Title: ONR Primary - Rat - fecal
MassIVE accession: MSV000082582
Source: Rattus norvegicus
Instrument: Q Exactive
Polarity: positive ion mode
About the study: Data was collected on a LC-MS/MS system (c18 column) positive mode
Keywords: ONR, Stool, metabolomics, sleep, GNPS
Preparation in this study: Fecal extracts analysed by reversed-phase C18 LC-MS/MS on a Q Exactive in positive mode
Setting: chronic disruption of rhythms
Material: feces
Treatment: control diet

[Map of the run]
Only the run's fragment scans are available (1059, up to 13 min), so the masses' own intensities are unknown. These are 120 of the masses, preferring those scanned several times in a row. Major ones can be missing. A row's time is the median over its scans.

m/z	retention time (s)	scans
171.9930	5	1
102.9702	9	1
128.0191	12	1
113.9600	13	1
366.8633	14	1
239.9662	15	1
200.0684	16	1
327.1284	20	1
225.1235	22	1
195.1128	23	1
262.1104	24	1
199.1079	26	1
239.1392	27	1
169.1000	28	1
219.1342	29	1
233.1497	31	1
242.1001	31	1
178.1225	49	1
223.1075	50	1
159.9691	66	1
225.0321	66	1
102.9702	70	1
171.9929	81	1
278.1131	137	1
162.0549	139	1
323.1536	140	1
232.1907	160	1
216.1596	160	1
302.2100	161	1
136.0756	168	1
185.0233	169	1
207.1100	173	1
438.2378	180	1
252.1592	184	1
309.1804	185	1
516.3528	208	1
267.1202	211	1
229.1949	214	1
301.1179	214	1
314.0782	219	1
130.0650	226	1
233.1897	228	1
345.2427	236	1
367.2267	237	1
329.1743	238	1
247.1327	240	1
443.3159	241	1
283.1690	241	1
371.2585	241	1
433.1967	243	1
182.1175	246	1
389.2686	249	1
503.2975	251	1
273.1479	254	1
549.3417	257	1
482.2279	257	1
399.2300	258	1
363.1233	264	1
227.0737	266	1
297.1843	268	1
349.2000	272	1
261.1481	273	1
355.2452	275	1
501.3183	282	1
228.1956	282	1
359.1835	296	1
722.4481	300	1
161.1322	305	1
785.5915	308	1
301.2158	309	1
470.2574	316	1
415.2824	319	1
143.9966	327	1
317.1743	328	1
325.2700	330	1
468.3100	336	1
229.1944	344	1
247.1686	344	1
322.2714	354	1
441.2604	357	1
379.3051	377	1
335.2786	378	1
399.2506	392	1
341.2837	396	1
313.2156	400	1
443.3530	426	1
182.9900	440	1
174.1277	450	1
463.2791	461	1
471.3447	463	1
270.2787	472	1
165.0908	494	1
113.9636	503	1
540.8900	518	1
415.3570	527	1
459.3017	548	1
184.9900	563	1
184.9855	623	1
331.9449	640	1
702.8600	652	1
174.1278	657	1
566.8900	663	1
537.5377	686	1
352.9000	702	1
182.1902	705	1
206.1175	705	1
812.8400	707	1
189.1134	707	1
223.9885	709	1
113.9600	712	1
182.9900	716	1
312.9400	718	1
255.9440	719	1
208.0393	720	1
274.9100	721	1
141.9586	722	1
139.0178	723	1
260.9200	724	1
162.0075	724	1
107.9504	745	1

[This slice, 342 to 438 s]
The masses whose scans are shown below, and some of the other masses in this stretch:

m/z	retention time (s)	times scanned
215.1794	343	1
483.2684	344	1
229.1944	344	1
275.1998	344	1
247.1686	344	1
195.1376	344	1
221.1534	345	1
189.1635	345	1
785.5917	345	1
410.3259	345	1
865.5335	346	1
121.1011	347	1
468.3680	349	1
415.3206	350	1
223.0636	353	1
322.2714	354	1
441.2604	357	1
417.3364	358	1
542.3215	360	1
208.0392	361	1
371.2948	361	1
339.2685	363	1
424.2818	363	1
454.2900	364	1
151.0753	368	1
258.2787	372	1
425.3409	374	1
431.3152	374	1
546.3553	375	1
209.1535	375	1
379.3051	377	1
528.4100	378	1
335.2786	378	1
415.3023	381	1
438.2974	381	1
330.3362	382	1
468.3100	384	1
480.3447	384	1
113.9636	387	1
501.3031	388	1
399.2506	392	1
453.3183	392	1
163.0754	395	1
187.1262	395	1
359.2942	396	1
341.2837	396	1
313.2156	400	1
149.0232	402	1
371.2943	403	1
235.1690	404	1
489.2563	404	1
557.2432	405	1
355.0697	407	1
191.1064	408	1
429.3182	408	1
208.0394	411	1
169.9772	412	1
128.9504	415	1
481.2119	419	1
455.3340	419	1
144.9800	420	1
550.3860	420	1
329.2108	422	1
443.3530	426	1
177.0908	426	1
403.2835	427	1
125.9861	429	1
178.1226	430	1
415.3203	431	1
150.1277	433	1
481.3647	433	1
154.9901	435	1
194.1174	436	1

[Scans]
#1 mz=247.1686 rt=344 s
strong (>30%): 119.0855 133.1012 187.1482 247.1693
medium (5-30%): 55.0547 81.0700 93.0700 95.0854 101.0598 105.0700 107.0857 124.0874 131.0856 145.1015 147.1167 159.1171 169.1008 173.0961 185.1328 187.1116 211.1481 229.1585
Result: Ion formula C16H23O2+; adduct and structure open.
Peak formulas, by exact mass: m/z 55.0547 C4H7+ | m/z 81.0700 C6H9+ | m/z 93.0700 C7H9+ | m/z 95.0854 C7H11+ | m/z 101.0598 C5H9O2+ | m/z 105.0700 C8H9+ | m/z 107.0857 C8H11+ | m/z 119.0855 C9H11+ | m/z 131.0856 C10H11+ | m/z 133.1012 C10H13+ | m/z 145.1015 C11H13+ | m/z 147.1167 C11H15+ | m/z 159.1171 C12H15+ (loss of C4H8O2) | m/z 169.1008 C13H13+ | m/z 173.0961 C12H13O+ (loss of C4H10O) | m/z 185.1328 C14H17+ (loss of C2H6O2) | m/z 187.1116 C13H15O+ (loss of C3H8O) | m/z 187.1482 C14H19+ (loss of C2H4O2) | m/z 211.1481 C16H19+ (loss of 2 H2O) | m/z 229.1585 C16H21O+ (loss of H2O) | m/z 247.1693 precursor

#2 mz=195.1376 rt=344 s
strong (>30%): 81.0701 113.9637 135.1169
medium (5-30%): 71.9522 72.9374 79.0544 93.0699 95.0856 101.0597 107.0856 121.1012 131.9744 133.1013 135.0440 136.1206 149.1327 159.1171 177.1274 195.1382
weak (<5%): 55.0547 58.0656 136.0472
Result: Likely formula C12H18O2 ([M+H]+, ion C12H19O2+). Class: Lactones.
Peak formulas, by exact mass: m/z 55.0547 C4H7+ | m/z 79.0544 C6H7+ | m/z 81.0701 C6H9+ | m/z 93.0699 C7H9+ | m/z 95.0856 C7H11+ | m/z 101.0597 C5H9O2+ (loss of C7H10) | m/z 107.0856 C8H11+ (loss of C4H8O2) | m/z 121.1012 C9H13+ (loss of C3H6O2) | m/z 133.1013 C10H13+ (loss of C2H6O2) | m/z 135.1169 C10H15+ (loss of C2H4O2) | m/z 149.1327 C11H17+ (loss of CH2O2) | m/z 159.1171 C12H15+ (loss of 2 H2O) | m/z 177.1274 C12H17O+ (loss of H2O) | m/z 195.1382 precursor

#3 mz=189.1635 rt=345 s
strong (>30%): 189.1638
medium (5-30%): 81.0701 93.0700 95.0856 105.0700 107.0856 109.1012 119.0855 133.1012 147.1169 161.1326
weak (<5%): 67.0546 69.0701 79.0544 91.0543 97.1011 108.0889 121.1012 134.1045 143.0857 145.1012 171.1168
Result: Ion formula C14H21+; adduct and structure open.
Peak formulas, by exact mass: m/z 67.0546 C5H7+ | m/z 69.0701 C5H9+ | m/z 79.0544 C6H7+ | m/z 81.0701 C6H9+ | m/z 91.0543 C7H7+ (loss of C7H14) | m/z 93.0700 C7H9+ (loss of C7H12) | m/z 95.0856 C7H11+ (loss of C7H10) | m/z 105.0700 C8H9+ (loss of C6H12) | m/z 107.0856 C8H11+ (loss of C6H10) | m/z 109.1012 C8H13+ (loss of C6H8) | m/z 119.0855 C9H11+ (loss of C5H10) | m/z 121.1012 C9H13+ (loss of C5H8) | m/z 133.1012 C10H13+ (loss of C4H8) | m/z 145.1012 C11H13+ (loss of C3H8) | m/z 147.1169 C11H15+ (loss of C3H6) | m/z 161.1326 C12H17+ (loss of C2H4) | m/z 189.1638 precursor

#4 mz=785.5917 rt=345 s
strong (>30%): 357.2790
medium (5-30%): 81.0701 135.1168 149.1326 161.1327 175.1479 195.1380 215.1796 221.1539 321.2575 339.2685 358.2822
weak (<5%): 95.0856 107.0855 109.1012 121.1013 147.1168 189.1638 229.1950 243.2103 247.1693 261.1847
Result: Ion formula C48H81O8+; adduct and structure open. Class: Steroids and steroid derivatives.
Peak formulas, by exact mass: m/z 81.0701 C6H9+ | m/z 95.0856 C7H11+ | m/z 121.1013 C9H13+ | m/z 135.1168 C10H15+ | m/z 147.1168 C11H15+ | m/z 149.1326 C11H17+ | m/z 161.1327 C12H17+ | m/z 175.1479 C13H19+ | m/z 189.1638 C14H21+ | m/z 195.1380 C12H19O2+ | m/z 215.1796 C16H23+ | m/z 221.1539 C14H21O2+ | m/z 243.2103 C18H27+ | m/z 247.1693 C16H23O2+ | m/z 321.2575 C24H33+ | m/z 339.2685 C24H35O+ | m/z 357.2790 C24H37O2+

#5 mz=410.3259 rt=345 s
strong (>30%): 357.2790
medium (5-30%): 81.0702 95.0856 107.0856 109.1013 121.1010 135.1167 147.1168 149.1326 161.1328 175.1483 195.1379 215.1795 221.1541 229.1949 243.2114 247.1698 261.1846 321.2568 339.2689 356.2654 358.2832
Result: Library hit: Deoxycholic acid; C24H40O4; [M+NH4]+; CC(CCC(=O)O)C1CCC2C3CCC4CC(O)CCC4(C)C3CC(O)C12C. The spectrum does not separate it from ChenoDeoxyCholic acid (CC(CCC(=O)O)C1CCC2C3C(O)CC4CC(O)CCC4(C)C3CCC12C). Belongs to Steroids and steroid derivatives.
Peak formulas, by exact mass: m/z 81.0702 C6H9+ | m/z 95.0856 C7H11+ | m/z 107.0856 C8H11+ | m/z 109.1013 C8H13+ | m/z 121.1010 C9H13+ | m/z 135.1167 C10H15+ | m/z 147.1168 C11H15+ | m/z 149.1326 C11H17+ | m/z 161.1328 C12H17+ | m/z 175.1483 C13H19+ | m/z 195.1379 C12H19O2+ | m/z 215.1795 C16H23+ | m/z 221.1541 C14H21O2+ | m/z 321.2568 C24H33+ | m/z 339.2689 C24H35O+ | m/z 357.2790 C24H37O2+ (loss of 2 H2O + NH3)

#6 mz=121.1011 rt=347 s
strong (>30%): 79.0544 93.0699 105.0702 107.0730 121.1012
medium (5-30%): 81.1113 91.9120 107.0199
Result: Ion formula C9H13+; adduct and structure open.
Peak formulas, by exact mass: m/z 79.0544 C6H7+ (loss of C3H6) | m/z 93.0699 C7H9+ (loss of C2H4) | m/z 105.0702 C8H9+ (loss of CH4) | m/z 121.1012 precursor

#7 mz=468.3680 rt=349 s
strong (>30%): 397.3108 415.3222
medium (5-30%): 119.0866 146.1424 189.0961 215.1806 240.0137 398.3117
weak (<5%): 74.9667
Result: [M+NH4]+ of C27H46O5; probably trihydroxycholestanoic acid, CC(CCCC(C)C1CCC2C3C(O)CC4CC(O)CCC4(C)C3CC(O)C12C)C(=O)O or a near isomer. Class: Steroids and steroid derivatives.
Chance of each structure for C27H46O5 [M+NH4]+: trihydroxycholestanoic acid, CC(CCCC(C)C1CCC2C3C(O)CC4CC(O)CCC4(C)C3CC(O)C12C)C(=O)O, p=0.43 | CCC1C(O)C2C(CC(O)C3(C)C(C(C)CC(C)C(=O)O)CCC23)C2(C)CCC(O)CC12, p=0.09 | 3alpha,7alpha,24-trihydroxy-5beta-cholestan-26-oic acid, CC(CCC(O)C(C)C(=O)O)C1CCC2C3C(O)CC4CC(O)CCC4(C)C3CCC12C, p=0.06 | 1beta,3alpha,7alpha-trihydroxy-5beta-cholestan-26-oic acid, CC(CCCC(C)C1CCC2C3C(O)CC4CC(O)CC(O)C4(C)C3CCC12C)C(=O)O, p=0.05 | CCCC1C(O)C2C(CC(O)C3(C)C(C(C)CCC(=O)O)CCC23)C2(C)CCC(O)CC12, p=0.05 | none of these, p=0.32
Peak formulas, by exact mass: m/z 119.0866 C9H11+ | m/z 397.3108 C27H41O2+ | m/z 415.3222 C27H43O3+ (loss of 2 H2O + NH3)

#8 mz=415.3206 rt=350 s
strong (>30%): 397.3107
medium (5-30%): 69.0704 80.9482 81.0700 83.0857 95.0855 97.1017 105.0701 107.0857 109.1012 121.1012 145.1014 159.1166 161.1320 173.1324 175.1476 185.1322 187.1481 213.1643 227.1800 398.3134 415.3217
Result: Elutes with scan 7, and the two masses fit one molecule, C27H46O5, as [M+NH4]+ there and [M+H-2H2O]+ here. That would make the ion C27H43O3+.
Peak formulas, by exact mass: m/z 69.0704 C5H9+ | m/z 81.0700 C6H9+ | m/z 83.0857 C6H11+ | m/z 95.0855 C7H11+ | m/z 97.1017 C7H13+ | m/z 105.0701 C8H9+ | m/z 107.0857 C8H11+ | m/z 109.1012 C8H13+ | m/z 121.1012 C9H13+ | m/z 145.1014 C11H13+ | m/z 159.1166 C12H15+ | m/z 161.1320 C12H17+ | m/z 173.1324 C13H17+ | m/z 175.1476 C13H19+ | m/z 185.1322 C14H17+ | m/z 187.1481 C14H19+ | m/z 213.1643 C16H21+ | m/z 227.1800 C17H23+ | m/z 397.3107 C27H41O2+ (loss of H2O) | m/z 415.3217 precursor

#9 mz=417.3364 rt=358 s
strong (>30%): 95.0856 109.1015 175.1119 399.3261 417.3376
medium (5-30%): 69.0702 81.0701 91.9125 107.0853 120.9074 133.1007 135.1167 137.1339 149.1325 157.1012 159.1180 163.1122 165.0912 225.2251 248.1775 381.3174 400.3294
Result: Ion formula C27H45O3+; adduct and structure open. Class: Steroids and steroid derivatives.
Peak formulas, by exact mass: m/z 69.0702 C5H9+ | m/z 81.0701 C6H9+ | m/z 95.0856 C7H11+ | m/z 107.0853 C8H11+ | m/z 109.1015 C8H13+ | m/z 133.1007 C10H13+ | m/z 135.1167 C10H15+ | m/z 149.1325 C11H17+ | m/z 157.1012 C12H13+ | m/z 163.1122 C11H15O+ | m/z 165.0912 C10H13O2+ | m/z 175.1119 C12H15O+ | m/z 399.3261 C27H43O2+ (loss of H2O) | m/z 417.3376 precursor

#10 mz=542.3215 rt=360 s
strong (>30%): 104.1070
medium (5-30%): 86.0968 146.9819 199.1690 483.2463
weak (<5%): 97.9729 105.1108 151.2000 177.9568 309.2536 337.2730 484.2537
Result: Likely formula C26H50NO7P ([M+Na]+, ion C26H50NNaO7P+). Class: Glycerophospholipids.
Peak formulas, by exact mass: m/z 86.0968 C5H12N+ | m/z 104.1070 C5H14NO+ | m/z 146.9819 C2H5NaO4P+ | m/z 199.1690 C12H23O2+

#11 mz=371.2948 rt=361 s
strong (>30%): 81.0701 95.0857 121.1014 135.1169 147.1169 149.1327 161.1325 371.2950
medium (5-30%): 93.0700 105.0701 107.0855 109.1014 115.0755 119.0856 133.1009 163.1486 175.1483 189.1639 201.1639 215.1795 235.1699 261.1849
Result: Ion formula C25H39O2+; adduct and structure open. Class: Steroids and steroid derivatives.
Peak formulas, by exact mass: m/z 81.0701 C6H9+ | m/z 93.0700 C7H9+ | m/z 95.0857 C7H11+ | m/z 105.0701 C8H9+ | m/z 107.0855 C8H11+ | m/z 109.1014 C8H13+ | m/z 115.0755 C6H11O2+ | m/z 119.0856 C9H11+ | m/z 121.1014 C9H13+ | m/z 133.1009 C10H13+ | m/z 135.1169 C10H15+ | m/z 147.1169 C11H15+ | m/z 149.1327 C11H17+ | m/z 161.1325 C12H17+ | m/z 163.1486 C12H19+ | m/z 175.1483 C13H19+ | m/z 189.1639 C14H21+ | m/z 201.1639 C15H21+ | m/z 215.1795 C16H23+ | m/z 235.1699 C15H23O2+ | m/z 261.1849 C17H25O2+ | m/z 371.2950 precursor

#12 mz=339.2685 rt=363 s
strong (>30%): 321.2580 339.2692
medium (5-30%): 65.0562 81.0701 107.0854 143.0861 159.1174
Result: Ion formula probably C24H35O+.
Peak formulas, by exact mass: m/z 81.0701 C6H9+ | m/z 107.0854 C8H11+ | m/z 143.0861 C11H11+ | m/z 159.1174 C12H15+ | m/z 321.2580 C24H33+ (loss of H2O) | m/z 339.2692 precursor

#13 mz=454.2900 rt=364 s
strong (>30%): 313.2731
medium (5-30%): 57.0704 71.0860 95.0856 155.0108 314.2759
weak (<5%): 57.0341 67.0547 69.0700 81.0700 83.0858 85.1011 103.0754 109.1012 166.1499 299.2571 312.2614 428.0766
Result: Ion formula C21H45NO7P+; adduct and structure open. Class: Glycerophospholipids.
Peak formulas, by exact mass: m/z 57.0704 C4H9+ | m/z 67.0547 C5H7+ | m/z 69.0700 C5H9+ | m/z 71.0860 C5H11+ | m/z 81.0700 C6H9+ | m/z 95.0856 C7H11+ | m/z 155.0108 C3H8O5P+ | m/z 299.2571 C18H35O3+ | m/z 313.2731 C19H37O3+

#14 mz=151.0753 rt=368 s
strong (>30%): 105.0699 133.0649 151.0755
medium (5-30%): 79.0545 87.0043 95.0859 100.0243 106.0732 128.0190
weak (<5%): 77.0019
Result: Likely formula C9H10O2 ([M+H]+, ion C9H11O2+).
Peak formulas, by exact mass: m/z 79.0545 C6H7+ (loss of C3H4O2) | m/z 95.0859 C7H11+ (loss of C2O2) | m/z 105.0699 C8H9+ (loss of CH2O2) | m/z 133.0649 C9H9O+ (loss of H2O) | m/z 151.0755 precursor

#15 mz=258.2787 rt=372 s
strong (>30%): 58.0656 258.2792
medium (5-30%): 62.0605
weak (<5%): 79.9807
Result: Ion formula C16H36NO+; adduct and structure open.
Peak formulas, by exact mass: m/z 58.0656 C3H8N+ | m/z 62.0605 C2H8NO+ | m/z 258.2792 precursor

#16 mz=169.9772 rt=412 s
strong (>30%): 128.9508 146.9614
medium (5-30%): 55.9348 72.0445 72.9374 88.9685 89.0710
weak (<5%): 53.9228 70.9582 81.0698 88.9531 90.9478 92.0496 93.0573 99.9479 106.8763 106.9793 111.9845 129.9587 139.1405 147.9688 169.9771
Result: Reads as inorganic or metal-containing ion.

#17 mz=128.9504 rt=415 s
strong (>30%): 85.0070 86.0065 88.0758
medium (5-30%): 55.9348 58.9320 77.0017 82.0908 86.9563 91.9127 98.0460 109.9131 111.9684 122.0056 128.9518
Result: Ion formula probably C2H3Cl2O2+. Much of the strong signal is not assigned to this ion.

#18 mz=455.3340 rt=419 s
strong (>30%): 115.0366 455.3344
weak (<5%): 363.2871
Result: Likely formula C24H48O6 ([M+Na]+, ion C24H48NaO6+).
Peak formulas, by exact mass: m/z 115.0366 C3H8NaO3+ | m/z 363.2871 C21H40NaO3+ (loss of C3H8O3) | m/z 455.3344 precursor

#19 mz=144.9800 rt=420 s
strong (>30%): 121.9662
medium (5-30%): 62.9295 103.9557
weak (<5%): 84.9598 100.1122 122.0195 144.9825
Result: Reads as inorganic or metal-containing ion. A better scan would help confirm this.

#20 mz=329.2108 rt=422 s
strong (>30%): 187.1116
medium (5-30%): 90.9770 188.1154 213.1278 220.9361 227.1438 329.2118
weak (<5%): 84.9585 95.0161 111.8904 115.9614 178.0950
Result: Likely formula C21H28O3 ([M+H]+, ion C21H29O3+). A better scan would help confirm this.
Chance of each structure for C21H28O3 [M+H]+: methyl 7-oxodehydroabietate, COC(=O)C1(C)CCCC2(C)c3ccc(C(C)C)cc3C(=O)CC12, p=0.44 | COC(=O)C1(C)CCCC2(C)c3cc(O)c(C(C)C)cc3C=CC12, p=0.09 | C=C(C)c1cc(O)cc2c1CCC1C(C)(C(=O)OC)CCCC21C, p=0.08 | none of these, p=0.39
Peak formulas, by exact mass: m/z 187.1116 C13H15O+ | m/z 213.1278 C15H17O+ | m/z 227.1438 C16H19O+ | m/z 329.2118 precursor

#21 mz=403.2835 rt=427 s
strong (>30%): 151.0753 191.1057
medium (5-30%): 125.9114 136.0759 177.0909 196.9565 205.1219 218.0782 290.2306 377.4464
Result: Ion formula probably C25H39O4+. A better scan would help confirm this.
Peak formulas, by exact mass: m/z 151.0753 C9H11O2+ | m/z 177.0909 C11H13O2+ | m/z 205.1219 C13H17O2+

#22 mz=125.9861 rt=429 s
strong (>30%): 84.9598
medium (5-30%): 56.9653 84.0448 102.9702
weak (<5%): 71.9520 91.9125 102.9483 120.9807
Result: Probably not a sample metabolite as such: calcium adduct ion, CaC3H4NO2+.

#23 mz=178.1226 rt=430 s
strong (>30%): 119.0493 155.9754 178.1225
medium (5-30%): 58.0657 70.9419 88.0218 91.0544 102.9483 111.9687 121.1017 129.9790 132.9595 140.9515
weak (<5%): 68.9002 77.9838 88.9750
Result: Ion formula C11H16NO+; adduct and structure open.

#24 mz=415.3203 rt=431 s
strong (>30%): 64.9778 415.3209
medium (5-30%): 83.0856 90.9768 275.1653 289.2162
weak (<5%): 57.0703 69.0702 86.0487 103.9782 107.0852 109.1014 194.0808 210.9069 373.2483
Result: Ion formula C27H43O3+; adduct and structure open. A better scan would help confirm this.

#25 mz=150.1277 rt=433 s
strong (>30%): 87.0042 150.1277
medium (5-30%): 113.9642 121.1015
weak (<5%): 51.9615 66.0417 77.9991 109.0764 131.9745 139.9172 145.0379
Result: Ion formula probably C10H16N+.

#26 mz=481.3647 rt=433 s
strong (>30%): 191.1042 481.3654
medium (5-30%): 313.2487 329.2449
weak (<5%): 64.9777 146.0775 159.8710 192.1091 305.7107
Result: Likely formula C30H50O3 ([M+Na]+, ion C30H50NaO3+).
Peak formulas, by exact mass: m/z 191.1042 C10H16NaO2+ | m/z 329.2449 C20H34NaO2+ | m/z 481.3654 precursor

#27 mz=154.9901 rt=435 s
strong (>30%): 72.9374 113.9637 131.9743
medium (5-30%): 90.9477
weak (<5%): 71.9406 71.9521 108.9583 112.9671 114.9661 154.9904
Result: Reads as inorganic or metal-containing ion.

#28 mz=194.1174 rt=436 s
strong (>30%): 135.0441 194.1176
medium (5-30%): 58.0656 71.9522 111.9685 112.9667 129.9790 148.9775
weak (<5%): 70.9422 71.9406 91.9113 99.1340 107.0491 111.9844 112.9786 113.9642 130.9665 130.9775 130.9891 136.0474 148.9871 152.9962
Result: Likely formula C11H16NO2 ([M]+, ion C11H16NO2+).
Chance of each structure for C11H16NO2 [M]+: (4-carboxyphenyl)methyl-trimethylazanium, C[N+](C)(C)Cc1ccc(C(=O)O)cc1, p=0.53 | none of these, p=0.47
Peak formulas, by exact mass: m/z 58.0656 C3H8N+ | m/z 135.0441 C8H7O2+ (loss of C3H9N) | m/z 194.1176 precursor

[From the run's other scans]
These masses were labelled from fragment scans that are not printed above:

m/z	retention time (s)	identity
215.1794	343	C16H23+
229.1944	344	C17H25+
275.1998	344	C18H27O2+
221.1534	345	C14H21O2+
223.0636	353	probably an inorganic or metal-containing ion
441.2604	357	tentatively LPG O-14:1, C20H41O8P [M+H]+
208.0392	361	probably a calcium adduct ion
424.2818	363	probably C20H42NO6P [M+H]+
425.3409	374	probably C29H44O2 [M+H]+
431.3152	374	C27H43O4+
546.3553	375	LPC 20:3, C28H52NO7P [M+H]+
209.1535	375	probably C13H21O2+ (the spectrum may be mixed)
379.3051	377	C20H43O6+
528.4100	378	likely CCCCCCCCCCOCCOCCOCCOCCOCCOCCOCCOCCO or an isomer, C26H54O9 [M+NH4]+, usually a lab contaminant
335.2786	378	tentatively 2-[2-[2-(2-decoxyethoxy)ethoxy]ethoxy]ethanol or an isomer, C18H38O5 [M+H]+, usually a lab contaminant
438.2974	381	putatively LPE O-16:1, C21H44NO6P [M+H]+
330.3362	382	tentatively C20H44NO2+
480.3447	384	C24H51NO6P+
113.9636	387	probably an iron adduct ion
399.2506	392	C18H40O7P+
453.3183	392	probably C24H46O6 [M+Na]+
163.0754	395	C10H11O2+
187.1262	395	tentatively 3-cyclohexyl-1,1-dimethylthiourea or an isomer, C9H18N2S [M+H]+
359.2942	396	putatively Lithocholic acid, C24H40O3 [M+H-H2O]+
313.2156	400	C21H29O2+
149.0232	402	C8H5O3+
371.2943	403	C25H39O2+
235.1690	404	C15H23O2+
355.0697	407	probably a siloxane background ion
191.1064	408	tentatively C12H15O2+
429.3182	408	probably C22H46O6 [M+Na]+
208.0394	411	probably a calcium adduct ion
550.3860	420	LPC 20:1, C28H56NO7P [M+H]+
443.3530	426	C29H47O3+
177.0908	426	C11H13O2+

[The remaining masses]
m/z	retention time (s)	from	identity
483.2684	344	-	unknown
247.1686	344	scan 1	C16H23O2+
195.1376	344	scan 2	probably C12H18O2 [M+H]+
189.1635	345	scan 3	C14H21+
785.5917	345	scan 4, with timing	probably [2M+H]+ of the molecule that gives 410.3259 (putatively Deoxycholic acid or an isomer)
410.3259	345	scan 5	putatively Deoxycholic acid or an isomer, C24H40O4 [M+NH4]+
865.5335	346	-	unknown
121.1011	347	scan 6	C9H13+
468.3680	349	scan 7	likely trihydroxycholestanoic acid or an isomer, C27H46O5 [M+NH4]+
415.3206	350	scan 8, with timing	probably [M+H-2H2O]+ of the molecule that gives 468.3680 (likely trihydroxycholestanoic acid or an isomer)
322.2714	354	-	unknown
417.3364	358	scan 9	C27H45O3+
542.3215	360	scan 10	probably C26H50NO7P [M+Na]+
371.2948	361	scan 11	C25H39O2+
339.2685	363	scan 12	tentatively C24H35O+
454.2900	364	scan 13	C21H45NO7P+
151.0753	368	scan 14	probably C9H10O2 [M+H]+
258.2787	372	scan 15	C16H36NO+
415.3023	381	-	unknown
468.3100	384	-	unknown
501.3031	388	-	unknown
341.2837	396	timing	probably [M+H-2H2O]+ of the molecule that gives 359.2942 (putatively Lithocholic acid)
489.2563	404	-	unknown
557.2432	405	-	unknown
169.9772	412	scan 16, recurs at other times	probably an inorganic or metal-containing ion (perhaps background, or a peak's tail)
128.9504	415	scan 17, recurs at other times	tentatively C2H3Cl2O2+ (the spectrum may be mixed) (perhaps background, or a peak's tail)
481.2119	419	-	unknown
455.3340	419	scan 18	probably C24H48O6 [M+Na]+
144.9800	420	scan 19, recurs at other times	probably an inorganic or metal-containing ion (perhaps background, or a peak's tail)
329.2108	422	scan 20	probably C21H28O3 [M+H]+
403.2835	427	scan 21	tentatively C25H39O4+
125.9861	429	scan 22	probably a calcium adduct ion
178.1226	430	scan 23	probably C11H16NO+
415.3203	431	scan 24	probably C27H43O3+
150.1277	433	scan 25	tentatively C10H16N+
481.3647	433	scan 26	probably C30H50O3 [M+Na]+
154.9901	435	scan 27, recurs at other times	probably an inorganic or metal-containing ion (perhaps background, or a peak's tail)
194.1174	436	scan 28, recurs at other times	probably C11H16NO2 [M]+ (perhaps background, or a peak's tail)

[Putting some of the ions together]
- At 345 s, 2 masses probably come from one molecule, putatively Deoxycholic acid or an isomer (C24H40O4): 410.3259 [M+NH4]+ and 785.5917 [2M+H]+.
- At 349 s, 2 masses probably come from one molecule, likely trihydroxycholestanoic acid or an isomer (C27H46O5): 468.3680 [M+NH4]+ and 415.3206 [M+H-2H2O]+.
- At 396 s, 2 masses probably come from one molecule, putatively Lithocholic acid (C24H40O3): 359.2942 [M+H-H2O]+ and 341.2837 [M+H-2H2O]+.